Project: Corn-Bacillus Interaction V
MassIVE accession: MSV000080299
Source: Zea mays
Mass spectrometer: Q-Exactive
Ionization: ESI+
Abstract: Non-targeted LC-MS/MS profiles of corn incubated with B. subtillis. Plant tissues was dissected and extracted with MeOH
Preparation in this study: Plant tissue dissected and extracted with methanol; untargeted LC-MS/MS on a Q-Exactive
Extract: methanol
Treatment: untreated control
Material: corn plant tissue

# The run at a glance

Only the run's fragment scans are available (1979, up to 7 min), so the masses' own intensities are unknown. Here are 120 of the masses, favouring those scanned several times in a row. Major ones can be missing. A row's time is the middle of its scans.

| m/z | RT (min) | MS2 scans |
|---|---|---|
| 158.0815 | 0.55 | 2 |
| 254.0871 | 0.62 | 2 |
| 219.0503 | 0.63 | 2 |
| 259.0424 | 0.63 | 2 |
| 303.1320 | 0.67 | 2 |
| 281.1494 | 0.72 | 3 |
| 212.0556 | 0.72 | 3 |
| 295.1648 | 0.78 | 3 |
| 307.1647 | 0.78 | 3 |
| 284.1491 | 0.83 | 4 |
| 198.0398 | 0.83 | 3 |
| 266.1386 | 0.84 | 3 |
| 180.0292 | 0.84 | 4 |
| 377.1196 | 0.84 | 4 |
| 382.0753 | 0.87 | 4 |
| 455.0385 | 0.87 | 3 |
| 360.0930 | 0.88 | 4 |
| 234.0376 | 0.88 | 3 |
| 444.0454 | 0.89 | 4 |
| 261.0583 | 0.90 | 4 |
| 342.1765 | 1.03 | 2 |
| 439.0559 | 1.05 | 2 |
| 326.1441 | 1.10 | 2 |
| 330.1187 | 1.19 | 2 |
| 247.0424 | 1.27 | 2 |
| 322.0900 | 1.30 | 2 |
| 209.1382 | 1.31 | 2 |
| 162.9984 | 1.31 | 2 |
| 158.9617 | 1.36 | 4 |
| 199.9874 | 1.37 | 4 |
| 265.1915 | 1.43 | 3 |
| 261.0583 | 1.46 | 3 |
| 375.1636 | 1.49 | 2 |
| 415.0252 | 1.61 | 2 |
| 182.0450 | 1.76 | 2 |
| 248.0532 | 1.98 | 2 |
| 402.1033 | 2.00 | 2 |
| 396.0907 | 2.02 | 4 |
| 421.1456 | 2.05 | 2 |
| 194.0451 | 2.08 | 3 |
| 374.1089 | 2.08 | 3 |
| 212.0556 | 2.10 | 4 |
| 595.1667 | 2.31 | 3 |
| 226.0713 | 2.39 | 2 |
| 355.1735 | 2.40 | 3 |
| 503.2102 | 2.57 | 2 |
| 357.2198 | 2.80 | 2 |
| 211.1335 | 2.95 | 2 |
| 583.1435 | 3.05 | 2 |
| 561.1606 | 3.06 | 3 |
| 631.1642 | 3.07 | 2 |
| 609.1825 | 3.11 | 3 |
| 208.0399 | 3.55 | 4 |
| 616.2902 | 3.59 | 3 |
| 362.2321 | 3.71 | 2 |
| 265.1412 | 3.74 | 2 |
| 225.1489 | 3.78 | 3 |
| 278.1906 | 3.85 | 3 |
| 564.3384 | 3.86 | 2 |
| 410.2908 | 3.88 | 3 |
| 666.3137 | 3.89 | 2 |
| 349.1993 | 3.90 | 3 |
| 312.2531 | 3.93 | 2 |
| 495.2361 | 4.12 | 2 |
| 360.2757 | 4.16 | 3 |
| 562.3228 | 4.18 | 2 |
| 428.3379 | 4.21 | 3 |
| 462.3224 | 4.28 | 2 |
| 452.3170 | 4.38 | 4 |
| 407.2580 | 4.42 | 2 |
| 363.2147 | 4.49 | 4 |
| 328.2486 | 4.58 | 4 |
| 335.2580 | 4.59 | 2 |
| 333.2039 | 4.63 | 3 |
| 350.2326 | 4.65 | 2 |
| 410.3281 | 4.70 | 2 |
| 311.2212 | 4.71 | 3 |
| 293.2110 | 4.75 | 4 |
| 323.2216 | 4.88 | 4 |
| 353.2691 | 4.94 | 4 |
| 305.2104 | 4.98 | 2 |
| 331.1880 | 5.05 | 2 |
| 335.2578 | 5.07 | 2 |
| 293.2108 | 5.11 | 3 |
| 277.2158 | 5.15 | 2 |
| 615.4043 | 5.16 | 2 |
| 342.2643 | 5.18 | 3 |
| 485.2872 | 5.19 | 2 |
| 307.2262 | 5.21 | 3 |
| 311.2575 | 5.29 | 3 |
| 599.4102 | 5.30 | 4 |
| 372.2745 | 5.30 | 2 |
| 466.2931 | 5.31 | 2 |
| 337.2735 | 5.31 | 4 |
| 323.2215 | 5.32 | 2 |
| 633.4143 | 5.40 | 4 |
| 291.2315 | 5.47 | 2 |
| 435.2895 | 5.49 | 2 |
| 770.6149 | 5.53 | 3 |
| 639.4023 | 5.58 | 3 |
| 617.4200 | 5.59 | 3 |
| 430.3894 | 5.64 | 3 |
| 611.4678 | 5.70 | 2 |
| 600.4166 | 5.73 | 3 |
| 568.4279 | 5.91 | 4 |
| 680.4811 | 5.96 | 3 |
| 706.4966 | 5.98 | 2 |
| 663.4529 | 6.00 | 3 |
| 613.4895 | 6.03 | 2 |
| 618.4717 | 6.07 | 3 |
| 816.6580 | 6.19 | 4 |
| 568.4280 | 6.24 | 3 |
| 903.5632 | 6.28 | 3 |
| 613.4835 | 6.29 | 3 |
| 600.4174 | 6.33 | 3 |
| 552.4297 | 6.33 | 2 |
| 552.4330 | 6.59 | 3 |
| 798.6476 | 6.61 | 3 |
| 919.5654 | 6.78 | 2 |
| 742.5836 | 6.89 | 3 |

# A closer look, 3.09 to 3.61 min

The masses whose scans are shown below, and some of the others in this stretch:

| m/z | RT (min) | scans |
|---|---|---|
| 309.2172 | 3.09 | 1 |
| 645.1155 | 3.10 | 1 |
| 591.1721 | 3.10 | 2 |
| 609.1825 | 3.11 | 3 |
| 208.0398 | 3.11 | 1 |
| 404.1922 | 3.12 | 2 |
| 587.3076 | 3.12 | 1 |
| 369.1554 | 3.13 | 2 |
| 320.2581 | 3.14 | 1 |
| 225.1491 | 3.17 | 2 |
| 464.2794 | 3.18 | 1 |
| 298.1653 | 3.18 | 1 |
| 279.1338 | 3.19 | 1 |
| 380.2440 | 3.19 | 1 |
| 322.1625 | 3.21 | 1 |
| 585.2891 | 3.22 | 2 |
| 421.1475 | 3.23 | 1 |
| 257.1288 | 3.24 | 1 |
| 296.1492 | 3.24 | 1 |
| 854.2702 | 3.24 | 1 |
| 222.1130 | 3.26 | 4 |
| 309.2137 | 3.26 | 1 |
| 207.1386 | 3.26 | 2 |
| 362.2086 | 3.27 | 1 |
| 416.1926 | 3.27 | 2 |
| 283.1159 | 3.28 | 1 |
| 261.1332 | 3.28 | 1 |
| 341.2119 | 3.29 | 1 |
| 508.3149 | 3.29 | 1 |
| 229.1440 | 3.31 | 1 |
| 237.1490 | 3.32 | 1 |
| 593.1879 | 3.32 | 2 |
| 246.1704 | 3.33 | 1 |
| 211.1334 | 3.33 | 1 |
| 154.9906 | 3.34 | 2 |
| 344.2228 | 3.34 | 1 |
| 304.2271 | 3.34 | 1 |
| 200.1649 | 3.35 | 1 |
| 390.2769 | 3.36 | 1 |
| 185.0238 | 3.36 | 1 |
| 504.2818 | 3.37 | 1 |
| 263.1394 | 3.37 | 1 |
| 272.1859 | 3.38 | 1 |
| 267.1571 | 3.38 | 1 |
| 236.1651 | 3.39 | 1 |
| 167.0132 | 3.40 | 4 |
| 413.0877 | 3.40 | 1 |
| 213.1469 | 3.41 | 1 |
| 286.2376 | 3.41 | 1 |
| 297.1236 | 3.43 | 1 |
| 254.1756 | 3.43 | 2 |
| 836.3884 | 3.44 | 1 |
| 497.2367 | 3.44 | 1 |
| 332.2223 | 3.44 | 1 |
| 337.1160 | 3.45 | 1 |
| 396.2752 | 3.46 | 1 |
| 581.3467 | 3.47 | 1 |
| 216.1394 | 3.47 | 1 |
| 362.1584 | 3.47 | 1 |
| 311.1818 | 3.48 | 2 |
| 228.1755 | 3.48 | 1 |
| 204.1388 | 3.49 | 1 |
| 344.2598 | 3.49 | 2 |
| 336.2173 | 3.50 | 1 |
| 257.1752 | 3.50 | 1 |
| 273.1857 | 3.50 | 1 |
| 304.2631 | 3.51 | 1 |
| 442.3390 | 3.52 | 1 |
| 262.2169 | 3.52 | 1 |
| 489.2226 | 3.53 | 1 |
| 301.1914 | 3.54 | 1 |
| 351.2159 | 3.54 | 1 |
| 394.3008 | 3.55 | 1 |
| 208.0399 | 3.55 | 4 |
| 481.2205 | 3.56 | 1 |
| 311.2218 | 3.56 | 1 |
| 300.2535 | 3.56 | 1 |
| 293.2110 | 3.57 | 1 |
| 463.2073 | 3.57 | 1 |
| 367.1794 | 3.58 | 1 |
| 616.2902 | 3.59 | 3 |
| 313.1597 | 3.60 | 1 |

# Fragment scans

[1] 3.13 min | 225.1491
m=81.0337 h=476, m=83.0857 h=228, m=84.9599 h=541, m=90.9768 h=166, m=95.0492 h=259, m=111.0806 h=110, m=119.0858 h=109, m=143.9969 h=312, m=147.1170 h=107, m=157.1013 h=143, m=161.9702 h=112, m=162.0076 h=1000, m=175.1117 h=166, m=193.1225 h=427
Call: Likely formula C13H20O3 ([M+H]+, ion C13H21O3+). (p = 0.81).
Annotated peaks:
- 193.1225 = C12H17O2+ (CH4O lost)
- 175.1117 = C12H15O+
- 157.1013 = C12H13+
- 147.1170 = C11H15+ (C2H6O3 lost)
- 119.0858 = C9H11+
- 111.0806 = C7H11O+
- 95.0492 = C6H7O+
- 83.0857 = C6H11+
- 81.0337 = C5H5O+
Candidates for C13H20O3 [M+H]+, with the chance of each:
- 21% methyl 8-(furan-2-yl)octanoate, COC(=O)CCCCCCCc1ccco1
- 79% something else

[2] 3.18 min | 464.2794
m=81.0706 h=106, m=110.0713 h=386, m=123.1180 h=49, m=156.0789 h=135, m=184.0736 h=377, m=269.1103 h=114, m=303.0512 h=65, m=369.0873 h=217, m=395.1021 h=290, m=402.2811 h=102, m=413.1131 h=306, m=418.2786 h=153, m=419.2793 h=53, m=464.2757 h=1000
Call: Fragments with one fitting formula: 81.0706 C6H9+.

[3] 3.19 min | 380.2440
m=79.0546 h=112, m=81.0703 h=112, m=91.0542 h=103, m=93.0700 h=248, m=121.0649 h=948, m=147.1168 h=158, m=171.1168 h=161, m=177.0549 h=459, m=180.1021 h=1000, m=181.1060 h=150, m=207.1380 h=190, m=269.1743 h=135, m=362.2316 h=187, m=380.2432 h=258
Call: Tentative composition C21H34NO5+. (p = 0.56).
Annotated peaks:
- 380.2432 = C21H34NO5+ (precursor)
- 362.2316 = C21H32NO4+ (H2O lost)
- 269.1743 = C15H25O4+
- 207.1380 = C13H19O2+
- 180.1021 = C10H14NO2+
- 177.0549 = C10H9O3+
- 171.1168 = C13H15+
- 147.1168 = C11H15+
- 121.0649 = C8H9O+
- 93.0700 = C7H9+
- 91.0542 = C7H7+
- 81.0703 = C6H9+
- 79.0546 = C6H7+

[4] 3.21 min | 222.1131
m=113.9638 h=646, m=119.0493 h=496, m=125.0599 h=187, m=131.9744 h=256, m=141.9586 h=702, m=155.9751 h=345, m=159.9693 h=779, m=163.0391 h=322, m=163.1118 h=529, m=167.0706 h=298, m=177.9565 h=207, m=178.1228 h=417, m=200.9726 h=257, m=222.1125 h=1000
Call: Composition C12H16NO3+; not identified further. A better scan would help confirm this.

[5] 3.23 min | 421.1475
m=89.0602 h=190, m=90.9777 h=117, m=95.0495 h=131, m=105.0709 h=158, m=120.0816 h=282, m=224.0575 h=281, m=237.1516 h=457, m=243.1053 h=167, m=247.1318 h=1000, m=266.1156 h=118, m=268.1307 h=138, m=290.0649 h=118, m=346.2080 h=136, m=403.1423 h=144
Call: Fragments with one fitting formula: 120.0816 C8H10N+, 105.0709 C8H9+, 95.0495 C6H7O+, 89.0602 C4H9O2+. Possible markers: 120.0816 (phenylalanine immonium), 89.0602 (polyethylene glycol unit).

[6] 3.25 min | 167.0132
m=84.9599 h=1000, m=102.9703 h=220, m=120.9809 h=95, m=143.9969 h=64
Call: Likely inorganic or metal-containing ion. (p = 0.80)

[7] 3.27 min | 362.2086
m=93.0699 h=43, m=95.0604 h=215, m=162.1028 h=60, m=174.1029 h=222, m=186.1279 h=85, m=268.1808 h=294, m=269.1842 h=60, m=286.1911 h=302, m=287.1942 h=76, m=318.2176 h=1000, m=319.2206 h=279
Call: Losses from the precursor: CO2 to 318.2176. Fragments with one fitting formula: 95.0604 C5H7N2+.

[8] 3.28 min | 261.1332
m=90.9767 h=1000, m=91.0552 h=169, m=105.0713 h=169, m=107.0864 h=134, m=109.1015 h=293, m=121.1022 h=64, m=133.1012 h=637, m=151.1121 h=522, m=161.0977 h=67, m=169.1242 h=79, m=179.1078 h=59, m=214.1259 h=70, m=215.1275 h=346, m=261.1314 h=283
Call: Tentative composition C12H21O6+. (p = 0.77).
Annotated peaks:
- 261.1314 = C12H21O6+ (precursor)
- 215.1275 = C11H19O4+ (CH2O2 lost)
- 179.1078 = C11H15O2+
- 151.1121 = C10H15O+
- 133.1012 = C10H13+
- 109.1015 = C8H13+
- 107.0864 = C8H11+
- 91.0552 = C7H7+

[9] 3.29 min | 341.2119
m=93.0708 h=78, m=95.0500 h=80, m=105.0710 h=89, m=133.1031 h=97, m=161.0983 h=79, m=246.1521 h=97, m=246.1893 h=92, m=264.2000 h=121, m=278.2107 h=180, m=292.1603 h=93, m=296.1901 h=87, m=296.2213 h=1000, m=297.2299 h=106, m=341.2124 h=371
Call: Composition C22H29O3+; not identified further. A better scan would help confirm this. Some main peaks are unassigned, so the spectrum may be mixed.

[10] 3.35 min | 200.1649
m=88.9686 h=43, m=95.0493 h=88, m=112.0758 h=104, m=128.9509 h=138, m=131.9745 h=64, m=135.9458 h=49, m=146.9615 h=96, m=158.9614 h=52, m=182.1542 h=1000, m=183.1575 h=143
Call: Tentative composition C11H22NO2+. (p = 0.83).
Annotated peaks:
- 182.1542 = C11H20NO+ (H2O lost)
- 112.0758 = C6H10NO+ (C5H12O lost)
- 95.0493 = C6H7O+

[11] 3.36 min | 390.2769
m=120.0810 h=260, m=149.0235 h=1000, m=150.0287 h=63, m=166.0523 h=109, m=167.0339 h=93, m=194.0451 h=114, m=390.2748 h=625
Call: Fragments with one fitting formula: 120.0810 C8H10N+. Possible markers: 120.0810 (phenylalanine immonium). Ranked ion formulas (unconfirmed): C20H41NO4P+ 0.54. Top candidate: [M+H]+ of C20H40NO4P.

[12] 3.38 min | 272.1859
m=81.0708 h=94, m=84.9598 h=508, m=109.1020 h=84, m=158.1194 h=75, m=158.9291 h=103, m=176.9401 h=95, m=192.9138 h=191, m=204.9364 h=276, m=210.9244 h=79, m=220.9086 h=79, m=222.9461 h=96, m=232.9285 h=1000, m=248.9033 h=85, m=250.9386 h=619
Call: Likely inorganic or metal-containing ion. (p = 0.80)

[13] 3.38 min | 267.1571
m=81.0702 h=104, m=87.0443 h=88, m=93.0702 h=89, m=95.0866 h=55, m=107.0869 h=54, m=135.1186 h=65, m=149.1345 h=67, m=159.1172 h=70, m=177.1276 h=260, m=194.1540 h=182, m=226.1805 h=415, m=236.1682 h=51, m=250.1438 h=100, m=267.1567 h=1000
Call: Tentative composition C13H24NaO4+.

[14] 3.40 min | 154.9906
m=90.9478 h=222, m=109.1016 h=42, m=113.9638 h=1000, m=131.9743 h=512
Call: Likely iron adduct ion: FeC4H7N2O+. (p = 0.92)

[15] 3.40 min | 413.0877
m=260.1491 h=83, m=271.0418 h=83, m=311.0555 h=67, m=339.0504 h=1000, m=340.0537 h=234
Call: Likely formula C21H16O9 ([M+H]+, ion C21H17O9+). (p = 0.80).
Annotated peaks:
- 339.0504 = C18H11O7+ (C3H6O2 lost)
- 311.0555 = C17H11O6+

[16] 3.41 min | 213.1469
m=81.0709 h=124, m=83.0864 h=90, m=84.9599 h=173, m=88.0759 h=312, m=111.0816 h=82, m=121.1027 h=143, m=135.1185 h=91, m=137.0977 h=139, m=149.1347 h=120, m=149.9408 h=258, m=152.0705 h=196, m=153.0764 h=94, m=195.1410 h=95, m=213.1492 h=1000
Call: Tentative composition C12H21O3+. Some main peaks are unassigned, so the spectrum may be mixed.

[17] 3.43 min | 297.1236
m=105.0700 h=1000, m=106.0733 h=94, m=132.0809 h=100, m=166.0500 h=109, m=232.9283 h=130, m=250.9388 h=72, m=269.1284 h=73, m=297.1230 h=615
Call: Tentative composition C17H17N2O3+. (p = 0.83).
Annotated peaks:
- 297.1230 = C17H17N2O3+ (precursor)
- 269.1284 = C16H17N2O2+ (CO lost)
- 166.0500 = C8H8NO3+
- 132.0809 = C9H10N+
- 105.0700 = C8H9+
Candidates, with the chance of each:
- 5% CCc1cc(=O)oc2nc(CCc3ccccc3)[nH]c(=O)c12 as [M+H]+
- 4% COc1cc2c(cc1O)N=CC1CC3C=CC=CC3N1C2=O as [M+H]+
- 4% O=C(O)C1=CC(=CC=NCCc2ccccc2)CC(C(=O)O)N1 as [M+H-H2O]+
- 87% something else

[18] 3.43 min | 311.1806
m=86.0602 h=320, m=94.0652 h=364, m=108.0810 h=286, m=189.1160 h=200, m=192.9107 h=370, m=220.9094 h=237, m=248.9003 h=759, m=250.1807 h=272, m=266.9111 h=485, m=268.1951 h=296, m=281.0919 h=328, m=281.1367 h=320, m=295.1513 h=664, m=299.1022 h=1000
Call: Fragments with one fitting formula: 108.0810 C7H10N+, 94.0652 C6H8N+, 86.0602 C4H8NO+.

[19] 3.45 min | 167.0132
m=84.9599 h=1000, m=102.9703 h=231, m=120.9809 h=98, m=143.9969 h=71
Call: Likely inorganic or metal-containing ion. (p = 0.80)

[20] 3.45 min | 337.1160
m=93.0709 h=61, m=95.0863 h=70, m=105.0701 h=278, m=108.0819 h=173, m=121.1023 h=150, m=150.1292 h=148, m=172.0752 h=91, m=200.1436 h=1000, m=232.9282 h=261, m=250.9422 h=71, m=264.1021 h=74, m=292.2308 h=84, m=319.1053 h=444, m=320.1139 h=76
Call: Likely formula C17H18N2O4 ([M+Na]+, ion C17H18N2NaO4+). A better scan would help confirm this. (p = 0.72).
Annotated peaks:
- 319.1053 = C17H16N2NaO3+ (H2O lost)
- 264.1021 = C17H14NO2+
- 200.1436 = C14H18N+
- 172.0752 = C11H10NO+
- 105.0701 = C8H9+
- 95.0863 = C7H11+
- 93.0709 = C7H9+

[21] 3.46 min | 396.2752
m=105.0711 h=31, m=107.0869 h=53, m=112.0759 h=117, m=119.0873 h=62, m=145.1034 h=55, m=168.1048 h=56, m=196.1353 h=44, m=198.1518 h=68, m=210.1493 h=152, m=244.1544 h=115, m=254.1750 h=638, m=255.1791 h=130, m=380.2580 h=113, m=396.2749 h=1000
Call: Tentative composition C22H38NO5+. (p = 0.75).
Annotated peaks:
- 396.2749 = C22H38NO5+ (precursor)
- 380.2580 = C22H36O5+•
- 254.1750 = C14H24NO3+
- 244.1544 = C12H22NO4+
- 210.1493 = C12H20NO2+
- 112.0759 = C6H10NO+
Candidates for C22H34O5 [M+NH4]+, with the chance of each:
- 10% Pleuromutilin, C=CC1(C)CC(OC(=O)CO)C2(C)C(C)CCC3(CCC(=O)C32)C(C)C1O
- 90% something else

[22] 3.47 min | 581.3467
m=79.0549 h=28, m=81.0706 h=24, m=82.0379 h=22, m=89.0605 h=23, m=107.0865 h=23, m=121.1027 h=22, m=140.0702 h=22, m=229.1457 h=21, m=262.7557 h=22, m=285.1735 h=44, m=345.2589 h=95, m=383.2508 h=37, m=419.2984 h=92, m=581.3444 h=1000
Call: Fragments with one fitting formula: 107.0865 C8H11+, 89.0605 C4H9O2+, 81.0706 C6H9+, 79.0549 C6H7+. Possible markers: 89.0605 (polyethylene glycol unit).

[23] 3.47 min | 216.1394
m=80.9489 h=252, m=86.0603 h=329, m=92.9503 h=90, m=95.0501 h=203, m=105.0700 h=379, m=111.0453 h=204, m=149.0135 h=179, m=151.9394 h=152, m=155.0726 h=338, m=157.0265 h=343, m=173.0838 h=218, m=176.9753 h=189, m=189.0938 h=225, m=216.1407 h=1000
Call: Fragments with one fitting formula: 105.0700 C8H9+, 95.0501 C6H7O+, 86.0603 C4H8NO+.

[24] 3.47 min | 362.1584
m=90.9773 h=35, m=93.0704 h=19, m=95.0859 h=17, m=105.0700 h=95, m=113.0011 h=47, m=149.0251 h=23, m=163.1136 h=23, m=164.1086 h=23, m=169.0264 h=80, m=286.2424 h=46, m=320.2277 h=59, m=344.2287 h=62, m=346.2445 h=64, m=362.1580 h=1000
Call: Fragments with one fitting formula: 105.0700 C8H9+, 95.0859 C7H11+, 93.0704 C7H9+.

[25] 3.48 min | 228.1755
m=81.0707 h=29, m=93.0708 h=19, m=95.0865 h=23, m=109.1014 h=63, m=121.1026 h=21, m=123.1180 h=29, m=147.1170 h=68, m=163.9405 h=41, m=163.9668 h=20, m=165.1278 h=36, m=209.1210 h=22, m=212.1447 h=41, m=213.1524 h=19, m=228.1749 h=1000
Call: Tentative composition C16H22N+. (p = 0.57).
Annotated peaks:
- 228.1749 = C16H22N+ (precursor)
- 213.1524 = C15H19N+•
- 212.1447 = C15H18N+ (CH4 lost)
- 147.1170 = C11H15+ (C5H7N lost)
- 109.1014 = C8H13+
- 95.0865 = C7H11+
- 93.0708 = C7H9+
- 81.0707 = C6H9+

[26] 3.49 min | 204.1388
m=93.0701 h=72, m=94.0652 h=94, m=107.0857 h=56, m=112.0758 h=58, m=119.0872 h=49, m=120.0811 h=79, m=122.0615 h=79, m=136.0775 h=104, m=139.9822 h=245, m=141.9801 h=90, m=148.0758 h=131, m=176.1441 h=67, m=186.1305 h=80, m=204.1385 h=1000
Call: Tentative composition C13H18NO+. This ion alone may not settle the call.

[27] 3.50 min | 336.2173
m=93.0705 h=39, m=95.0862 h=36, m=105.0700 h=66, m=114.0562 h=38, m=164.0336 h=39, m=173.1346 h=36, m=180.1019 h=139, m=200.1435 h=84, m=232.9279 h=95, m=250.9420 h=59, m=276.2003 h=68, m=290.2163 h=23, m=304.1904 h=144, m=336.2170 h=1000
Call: Tentative composition C19H30NO4+. (p = 0.78).
Annotated peaks:
- 336.2170 = C19H30NO4+ (precursor)
- 304.1904 = C18H26NO3+ (CH4O lost)
- 200.1435 = C14H18N+
- 180.1019 = C10H14NO2+
- 164.0336 = C8H6NO3+
- 105.0700 = C8H9+
- 95.0862 = C7H11+
- 93.0705 = C7H9+

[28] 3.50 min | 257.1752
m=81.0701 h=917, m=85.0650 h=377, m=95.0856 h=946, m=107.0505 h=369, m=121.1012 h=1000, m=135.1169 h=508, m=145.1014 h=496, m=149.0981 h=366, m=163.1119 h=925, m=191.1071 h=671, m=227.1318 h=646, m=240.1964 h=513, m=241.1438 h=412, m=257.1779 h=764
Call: Fragments with one fitting formula: 135.1169 C10H15+, 95.0856 C7H11+, 81.0701 C6H9+. Ranked ion formulas (unconfirmed): C14H25O4+ 0.23. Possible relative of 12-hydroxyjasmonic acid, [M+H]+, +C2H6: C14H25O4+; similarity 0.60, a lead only.

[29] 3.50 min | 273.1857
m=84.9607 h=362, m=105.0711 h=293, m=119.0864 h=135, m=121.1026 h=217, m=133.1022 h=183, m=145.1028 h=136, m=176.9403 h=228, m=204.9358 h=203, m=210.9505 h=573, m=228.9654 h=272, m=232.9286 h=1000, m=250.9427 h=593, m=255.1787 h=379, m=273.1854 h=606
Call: Tentative composition C18H25O2+. This ion alone may not settle the call. Some main peaks are unassigned, so the spectrum may be mixed.

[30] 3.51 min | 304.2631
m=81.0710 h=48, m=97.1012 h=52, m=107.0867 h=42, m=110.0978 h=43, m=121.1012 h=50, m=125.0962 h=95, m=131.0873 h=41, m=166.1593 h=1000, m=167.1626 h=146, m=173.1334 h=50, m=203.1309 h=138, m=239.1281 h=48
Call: Tentative composition C20H34NO+. A better scan would help confirm this. (p = 0.57).
Annotated peaks:
- 173.1334 = C13H17+
- 166.1593 = C11H20N+
- 125.0962 = C8H13O+
- 97.1012 = C7H13+

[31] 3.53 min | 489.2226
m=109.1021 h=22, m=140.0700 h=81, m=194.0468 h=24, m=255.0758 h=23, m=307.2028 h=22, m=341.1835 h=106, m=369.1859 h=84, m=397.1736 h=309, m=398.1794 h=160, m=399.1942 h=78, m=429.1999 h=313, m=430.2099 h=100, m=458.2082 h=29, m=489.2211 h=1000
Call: Losses from the precursor: C2H4O2 to 429.1999. Fragments with one fitting formula: 109.1021 C8H13+. Ranked ion formulas (unconfirmed): C25H33N2O8+ 0.12.

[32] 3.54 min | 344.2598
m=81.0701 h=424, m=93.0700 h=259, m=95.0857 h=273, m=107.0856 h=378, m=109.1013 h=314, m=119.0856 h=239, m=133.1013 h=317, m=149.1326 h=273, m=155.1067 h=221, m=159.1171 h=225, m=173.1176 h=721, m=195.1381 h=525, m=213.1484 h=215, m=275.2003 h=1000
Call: Tentative composition C22H34NO2+. A better scan would help confirm this. (p = 0.69).
Annotated peaks:
- 275.2003 = C18H27O2+ (C4H7N lost)
- 195.1381 = C12H19O2+
- 159.1171 = C12H15+
- 155.1067 = C9H15O2+
- 149.1326 = C11H17+
- 133.1013 = C10H13+
- 119.0856 = C9H11+
- 109.1013 = C8H13+
- 107.0856 = C8H11+
- 95.0857 = C7H11+
- 93.0700 = C7H9+
- 81.0701 = C6H9+

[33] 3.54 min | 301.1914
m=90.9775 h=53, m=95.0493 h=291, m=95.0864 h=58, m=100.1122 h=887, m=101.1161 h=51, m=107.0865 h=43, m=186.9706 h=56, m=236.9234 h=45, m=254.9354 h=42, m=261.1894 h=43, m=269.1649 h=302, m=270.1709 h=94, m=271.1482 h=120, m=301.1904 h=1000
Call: Likely formula C18H24N2O2 ([M+H]+, ion C18H25N2O2+). (p = 0.83).
Annotated peaks:
- 301.1904 = C18H25N2O2+ (precursor)
- 269.1649 = C17H21N2O+ (CH4O lost)
- 107.0865 = C8H11+
- 100.1122 = C6H14N+
- 95.0864 = C7H11+
- 95.0493 = C6H7O+

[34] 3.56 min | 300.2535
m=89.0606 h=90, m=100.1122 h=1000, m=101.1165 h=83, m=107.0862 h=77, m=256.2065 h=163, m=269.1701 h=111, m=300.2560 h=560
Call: Ranked ion formulas (unconfirmed): C17H34NO3+ 0.67. Top candidate: [M+H]+ of C17H33NO3. If C17H34NO3+: assigned ions: 107.0862 C8H11+, 100.1122 C6H14N+.

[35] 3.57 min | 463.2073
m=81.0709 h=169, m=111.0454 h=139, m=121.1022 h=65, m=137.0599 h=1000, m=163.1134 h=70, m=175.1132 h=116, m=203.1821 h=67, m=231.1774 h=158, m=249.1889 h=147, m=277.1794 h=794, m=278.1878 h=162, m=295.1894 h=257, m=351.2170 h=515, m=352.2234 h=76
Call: Fragments with one fitting formula: 81.0709 C6H9+.

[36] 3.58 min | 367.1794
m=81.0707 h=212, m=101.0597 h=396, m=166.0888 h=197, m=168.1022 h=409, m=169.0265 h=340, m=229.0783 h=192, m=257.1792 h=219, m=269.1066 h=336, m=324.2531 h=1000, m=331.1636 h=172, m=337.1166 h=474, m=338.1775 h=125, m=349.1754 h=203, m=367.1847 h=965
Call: Fragments with one fitting formula: 81.0707 C6H9+.

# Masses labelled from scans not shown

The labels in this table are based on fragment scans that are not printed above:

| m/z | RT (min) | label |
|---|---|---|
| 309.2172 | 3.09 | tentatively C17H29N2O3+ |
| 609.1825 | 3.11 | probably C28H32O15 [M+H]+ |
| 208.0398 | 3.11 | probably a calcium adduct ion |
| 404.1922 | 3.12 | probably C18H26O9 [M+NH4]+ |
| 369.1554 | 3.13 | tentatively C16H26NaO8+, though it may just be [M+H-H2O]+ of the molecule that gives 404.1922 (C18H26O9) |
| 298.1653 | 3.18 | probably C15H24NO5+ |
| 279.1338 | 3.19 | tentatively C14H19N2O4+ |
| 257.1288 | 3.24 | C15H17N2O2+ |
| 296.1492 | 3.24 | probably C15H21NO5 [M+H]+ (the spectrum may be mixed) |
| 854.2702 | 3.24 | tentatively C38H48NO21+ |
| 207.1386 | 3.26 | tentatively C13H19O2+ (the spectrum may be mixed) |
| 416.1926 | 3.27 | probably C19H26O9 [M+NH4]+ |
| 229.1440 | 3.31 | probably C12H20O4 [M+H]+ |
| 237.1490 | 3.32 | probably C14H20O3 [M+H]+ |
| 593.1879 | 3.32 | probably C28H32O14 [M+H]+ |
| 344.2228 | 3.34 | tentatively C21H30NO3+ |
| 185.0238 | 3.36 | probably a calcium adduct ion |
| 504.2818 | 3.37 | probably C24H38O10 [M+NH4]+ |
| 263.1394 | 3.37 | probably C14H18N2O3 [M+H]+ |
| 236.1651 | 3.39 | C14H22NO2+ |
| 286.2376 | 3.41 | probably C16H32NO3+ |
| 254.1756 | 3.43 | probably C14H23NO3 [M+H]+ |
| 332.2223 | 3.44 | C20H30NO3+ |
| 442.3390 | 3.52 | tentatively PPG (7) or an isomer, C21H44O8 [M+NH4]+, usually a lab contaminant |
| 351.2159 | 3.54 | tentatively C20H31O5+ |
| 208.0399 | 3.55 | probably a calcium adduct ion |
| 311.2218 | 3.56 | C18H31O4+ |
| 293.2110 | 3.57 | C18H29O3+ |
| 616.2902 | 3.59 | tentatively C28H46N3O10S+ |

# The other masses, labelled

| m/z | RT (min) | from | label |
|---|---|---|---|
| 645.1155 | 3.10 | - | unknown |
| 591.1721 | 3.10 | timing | probably [M+H-H2O]+ of the molecule that gives 609.1825 (C28H32O15) |
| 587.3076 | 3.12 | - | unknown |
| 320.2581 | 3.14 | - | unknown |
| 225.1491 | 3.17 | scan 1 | probably C13H20O3 [M+H]+ |
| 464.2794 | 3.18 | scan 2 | unknown |
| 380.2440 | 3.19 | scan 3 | tentatively C21H34NO5+ |
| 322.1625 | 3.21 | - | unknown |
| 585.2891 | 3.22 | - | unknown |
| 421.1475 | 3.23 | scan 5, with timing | probably [M+Na]+ of the molecule that gives 416.1926 (C19H26O9) |
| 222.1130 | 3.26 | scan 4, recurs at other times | probably C12H16NO3+ (perhaps background, or a peak's tail) |
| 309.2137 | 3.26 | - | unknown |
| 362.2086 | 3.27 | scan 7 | unknown |
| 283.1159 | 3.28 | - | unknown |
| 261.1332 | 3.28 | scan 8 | tentatively C12H21O6+ |
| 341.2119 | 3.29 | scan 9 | probably C22H29O3+ (the spectrum may be mixed) |
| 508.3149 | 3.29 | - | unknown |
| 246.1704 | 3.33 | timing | probably [M+NH4]+ of the molecule that gives 229.1440 (C12H20O4) |
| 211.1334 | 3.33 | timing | probably [M+H-H2O]+ of the molecule that gives 229.1440 (C12H20O4) |
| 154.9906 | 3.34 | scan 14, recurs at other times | probably an iron adduct ion (perhaps background, or a peak's tail) |
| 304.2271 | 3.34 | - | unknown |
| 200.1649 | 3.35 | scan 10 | tentatively C11H22NO2+ |
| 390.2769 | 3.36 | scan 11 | unknown |
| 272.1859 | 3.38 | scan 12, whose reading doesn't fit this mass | unknown |
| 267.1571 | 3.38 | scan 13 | tentatively C13H24NaO4+ |
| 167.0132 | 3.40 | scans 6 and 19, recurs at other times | probably an inorganic or metal-containing ion (perhaps background, or a peak's tail) |
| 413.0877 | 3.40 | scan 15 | probably C21H16O9 [M+H]+ |
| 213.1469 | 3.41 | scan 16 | tentatively C12H21O3+ (the spectrum may be mixed) |
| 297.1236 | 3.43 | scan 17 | tentatively C17H17N2O3+ |
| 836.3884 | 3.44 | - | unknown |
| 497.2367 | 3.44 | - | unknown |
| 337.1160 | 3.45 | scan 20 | probably C17H18N2O4 [M+Na]+ |
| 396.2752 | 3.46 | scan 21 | tentatively C22H38NO5+ |
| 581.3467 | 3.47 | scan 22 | unknown |
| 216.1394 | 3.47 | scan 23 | unknown |
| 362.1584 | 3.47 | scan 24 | unknown |
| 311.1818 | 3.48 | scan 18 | unknown |
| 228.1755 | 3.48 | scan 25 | tentatively C16H22N+ |
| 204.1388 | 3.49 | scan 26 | tentatively C13H18NO+ |
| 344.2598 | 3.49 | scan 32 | tentatively C22H34NO2+ |
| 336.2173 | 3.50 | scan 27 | tentatively C19H30NO4+ |
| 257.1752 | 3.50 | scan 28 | unknown |
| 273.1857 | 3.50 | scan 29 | tentatively C18H25O2+ (the spectrum may be mixed) |
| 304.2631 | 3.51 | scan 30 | tentatively C20H34NO+ |
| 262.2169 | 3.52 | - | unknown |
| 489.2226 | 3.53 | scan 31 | unknown |
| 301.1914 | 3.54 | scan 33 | probably C18H24N2O2 [M+H]+ |
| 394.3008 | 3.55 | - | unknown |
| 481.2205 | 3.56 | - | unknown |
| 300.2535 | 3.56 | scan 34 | unknown |
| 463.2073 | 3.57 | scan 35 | unknown |
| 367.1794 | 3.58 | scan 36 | unknown |
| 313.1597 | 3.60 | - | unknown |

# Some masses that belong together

- At 3.11 min, 2 masses probably come from one molecule, C28H32O15: 609.1825 [M+H]+ and 591.1721 [M+H-H2O]+.
- At 3.27 min, 2 masses probably come from one molecule, C19H26O9: 416.1926 [M+NH4]+ and 421.1475 [M+Na]+.
- At 3.31 min, 3 masses probably come from one molecule, C12H20O4: 229.1440 [M+H]+, 246.1704 [M+NH4]+ and 211.1334 [M+H-H2O]+.